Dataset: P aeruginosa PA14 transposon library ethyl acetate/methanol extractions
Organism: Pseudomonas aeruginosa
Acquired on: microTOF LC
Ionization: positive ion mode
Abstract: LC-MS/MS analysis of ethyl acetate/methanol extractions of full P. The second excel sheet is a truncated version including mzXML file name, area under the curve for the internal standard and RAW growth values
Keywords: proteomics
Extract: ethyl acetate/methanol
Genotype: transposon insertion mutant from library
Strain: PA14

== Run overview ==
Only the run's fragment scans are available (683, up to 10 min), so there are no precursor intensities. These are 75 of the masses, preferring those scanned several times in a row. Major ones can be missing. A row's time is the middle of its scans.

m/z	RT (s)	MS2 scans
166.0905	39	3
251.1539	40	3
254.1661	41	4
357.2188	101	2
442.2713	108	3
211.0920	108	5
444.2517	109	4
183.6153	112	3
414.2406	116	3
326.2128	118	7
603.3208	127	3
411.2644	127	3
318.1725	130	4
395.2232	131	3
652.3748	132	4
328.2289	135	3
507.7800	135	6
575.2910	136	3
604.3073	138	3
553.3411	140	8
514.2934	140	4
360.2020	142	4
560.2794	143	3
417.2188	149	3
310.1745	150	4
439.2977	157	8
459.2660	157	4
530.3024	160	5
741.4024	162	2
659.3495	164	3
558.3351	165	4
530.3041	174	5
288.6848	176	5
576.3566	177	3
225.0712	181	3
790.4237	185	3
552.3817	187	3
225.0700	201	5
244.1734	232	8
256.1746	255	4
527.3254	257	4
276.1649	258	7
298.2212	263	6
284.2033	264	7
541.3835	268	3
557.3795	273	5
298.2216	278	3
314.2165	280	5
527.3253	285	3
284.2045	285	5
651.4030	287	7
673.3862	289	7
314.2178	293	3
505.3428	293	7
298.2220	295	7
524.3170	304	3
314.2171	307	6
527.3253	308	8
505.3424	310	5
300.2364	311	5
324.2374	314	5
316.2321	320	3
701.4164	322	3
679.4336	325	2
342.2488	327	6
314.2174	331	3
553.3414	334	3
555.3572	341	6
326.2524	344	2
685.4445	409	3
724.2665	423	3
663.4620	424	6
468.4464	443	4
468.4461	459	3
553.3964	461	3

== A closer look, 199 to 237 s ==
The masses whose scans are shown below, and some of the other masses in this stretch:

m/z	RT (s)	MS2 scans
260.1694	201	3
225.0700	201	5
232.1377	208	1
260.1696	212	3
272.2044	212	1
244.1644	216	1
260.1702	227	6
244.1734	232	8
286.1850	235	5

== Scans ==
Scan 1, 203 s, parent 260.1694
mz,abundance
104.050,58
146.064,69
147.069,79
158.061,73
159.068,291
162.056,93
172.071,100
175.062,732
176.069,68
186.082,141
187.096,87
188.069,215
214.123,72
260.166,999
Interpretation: Reads as calcium adduct ion (CaC15H26N+). A better scan would help confirm this. Confidence 0.71.

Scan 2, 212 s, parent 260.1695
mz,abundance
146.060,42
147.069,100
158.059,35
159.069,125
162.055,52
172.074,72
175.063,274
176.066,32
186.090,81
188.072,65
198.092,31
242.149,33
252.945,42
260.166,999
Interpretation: Reads as calcium adduct ion (CaC15H26N+). Confidence 0.70.

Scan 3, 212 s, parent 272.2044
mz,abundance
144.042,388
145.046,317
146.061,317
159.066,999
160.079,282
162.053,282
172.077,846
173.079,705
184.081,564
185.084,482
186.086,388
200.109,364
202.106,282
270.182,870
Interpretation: Best ion formula, uncertain: C18H26NO+. A better scan would help confirm this.

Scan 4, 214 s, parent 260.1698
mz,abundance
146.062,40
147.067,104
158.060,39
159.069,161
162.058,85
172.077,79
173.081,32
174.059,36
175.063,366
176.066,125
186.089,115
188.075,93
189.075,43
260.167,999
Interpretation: Reads as calcium adduct ion (CaC15H26N+). Confidence 0.82.

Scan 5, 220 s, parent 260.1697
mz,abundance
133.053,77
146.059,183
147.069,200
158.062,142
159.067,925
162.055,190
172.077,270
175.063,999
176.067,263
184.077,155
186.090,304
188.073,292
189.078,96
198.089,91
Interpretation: Reads as calcium adduct ion (CaC15H26N+). Confidence 0.82.

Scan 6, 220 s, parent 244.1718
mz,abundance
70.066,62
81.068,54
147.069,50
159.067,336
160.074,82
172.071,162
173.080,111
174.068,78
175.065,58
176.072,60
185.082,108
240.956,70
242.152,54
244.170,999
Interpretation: C16H22NO+; most likely C16H21NO as [M+H]+. No structure assigned.

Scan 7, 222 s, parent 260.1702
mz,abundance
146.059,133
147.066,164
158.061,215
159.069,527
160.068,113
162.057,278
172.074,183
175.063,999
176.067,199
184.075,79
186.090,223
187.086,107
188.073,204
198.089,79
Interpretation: Reads as calcium adduct ion (CaC15H26N+). Confidence 0.82.

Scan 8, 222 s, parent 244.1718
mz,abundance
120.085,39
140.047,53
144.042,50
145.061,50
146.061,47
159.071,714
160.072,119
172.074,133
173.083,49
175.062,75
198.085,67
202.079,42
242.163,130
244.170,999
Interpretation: Best ion formula, uncertain: C16H22NO+. A better scan would help confirm this.

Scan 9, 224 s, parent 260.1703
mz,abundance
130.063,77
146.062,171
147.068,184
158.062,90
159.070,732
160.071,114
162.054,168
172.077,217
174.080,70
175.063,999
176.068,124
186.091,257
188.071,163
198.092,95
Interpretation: Reads as calcium adduct ion (CaC15H26N+). Confidence 0.70.

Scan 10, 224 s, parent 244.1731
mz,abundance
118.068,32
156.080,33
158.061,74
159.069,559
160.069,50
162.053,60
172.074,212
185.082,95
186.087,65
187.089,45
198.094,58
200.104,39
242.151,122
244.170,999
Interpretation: [M+H]+ of C16H21NO, probably HHQ, CCCCCCCc1cc(=O)c2ccccc2[nH]1. Confidence 0.85. Class: Quinolines and derivatives.
Possible structures for C16H21NO [M+H]+ (probability): HHQ, CCCCCCCc1cc(=O)c2ccccc2[nH]1, p=0.85; not listed, p=0.15
Peak assignments: 244.170 = precursor; 158.061 = C10H8NO+ (loss of C6H14); 156.080 = C11H10N+ (loss of C5H12O)

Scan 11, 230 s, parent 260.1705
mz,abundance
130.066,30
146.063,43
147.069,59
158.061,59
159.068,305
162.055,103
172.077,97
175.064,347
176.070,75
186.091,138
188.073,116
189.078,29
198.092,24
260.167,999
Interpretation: Reads as calcium adduct ion (CaC15H26N+). Confidence 0.82.

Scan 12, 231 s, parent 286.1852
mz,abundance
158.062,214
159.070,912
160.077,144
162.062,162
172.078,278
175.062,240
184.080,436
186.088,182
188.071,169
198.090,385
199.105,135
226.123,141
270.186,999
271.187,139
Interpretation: C18H24NO2+; most likely C18H23NO2 as [M+H]+. No structure assigned.

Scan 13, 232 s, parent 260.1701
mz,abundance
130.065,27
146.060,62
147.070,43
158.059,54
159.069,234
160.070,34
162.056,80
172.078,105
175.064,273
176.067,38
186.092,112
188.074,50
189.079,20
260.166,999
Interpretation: Reads as calcium adduct ion (CaC15H26N+). Confidence 0.82.

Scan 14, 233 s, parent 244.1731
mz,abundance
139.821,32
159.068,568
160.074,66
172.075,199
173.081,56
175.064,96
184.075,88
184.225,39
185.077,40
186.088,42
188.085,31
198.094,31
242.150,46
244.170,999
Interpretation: C16H22NO+; most likely C16H21NO as [M+H]+. No structure assigned. Confidence 0.82. Class: Quinolines and derivatives. A better scan would help confirm this.
Possible structures for C16H21NO [M+H]+ (probability): HHQ, CCCCCCCc1cc(=O)c2ccccc2[nH]1, p=0.11; 2-(5-methylhexyl)-1H-quinolin-4-one, CC(C)CCCCc1cc(=O)c2ccccc2[nH]1, p=0.04; not listed, p=0.85
Peak assignments: 244.170 = precursor; 172.075 = C11H10NO+ (loss of C5H12); 160.074 = C10H10NO+ (loss of C6H12)

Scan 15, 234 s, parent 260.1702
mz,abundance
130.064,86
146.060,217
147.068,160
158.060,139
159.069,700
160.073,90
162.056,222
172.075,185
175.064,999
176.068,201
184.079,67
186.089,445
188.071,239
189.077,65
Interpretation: Reads as calcium adduct ion (CaC15H26N+). Confidence 0.82.

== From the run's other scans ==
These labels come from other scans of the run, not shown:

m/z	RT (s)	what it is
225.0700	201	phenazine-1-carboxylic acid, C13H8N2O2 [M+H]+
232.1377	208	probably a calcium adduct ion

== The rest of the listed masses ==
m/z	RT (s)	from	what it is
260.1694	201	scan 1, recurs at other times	probably a calcium adduct ion (perhaps background, or a peak's tail)
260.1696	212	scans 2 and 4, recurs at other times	probably a calcium adduct ion (perhaps background, or a peak's tail)
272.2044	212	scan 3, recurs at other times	tentatively C18H26NO+ (perhaps background, or a peak's tail)
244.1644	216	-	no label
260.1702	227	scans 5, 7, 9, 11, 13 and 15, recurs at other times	probably a calcium adduct ion (perhaps background, or a peak's tail)
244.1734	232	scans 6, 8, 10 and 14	likely HHQ, C16H21NO [M+H]+
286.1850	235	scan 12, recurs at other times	probably C18H23NO2 [M+H]+ (perhaps background, or a peak's tail)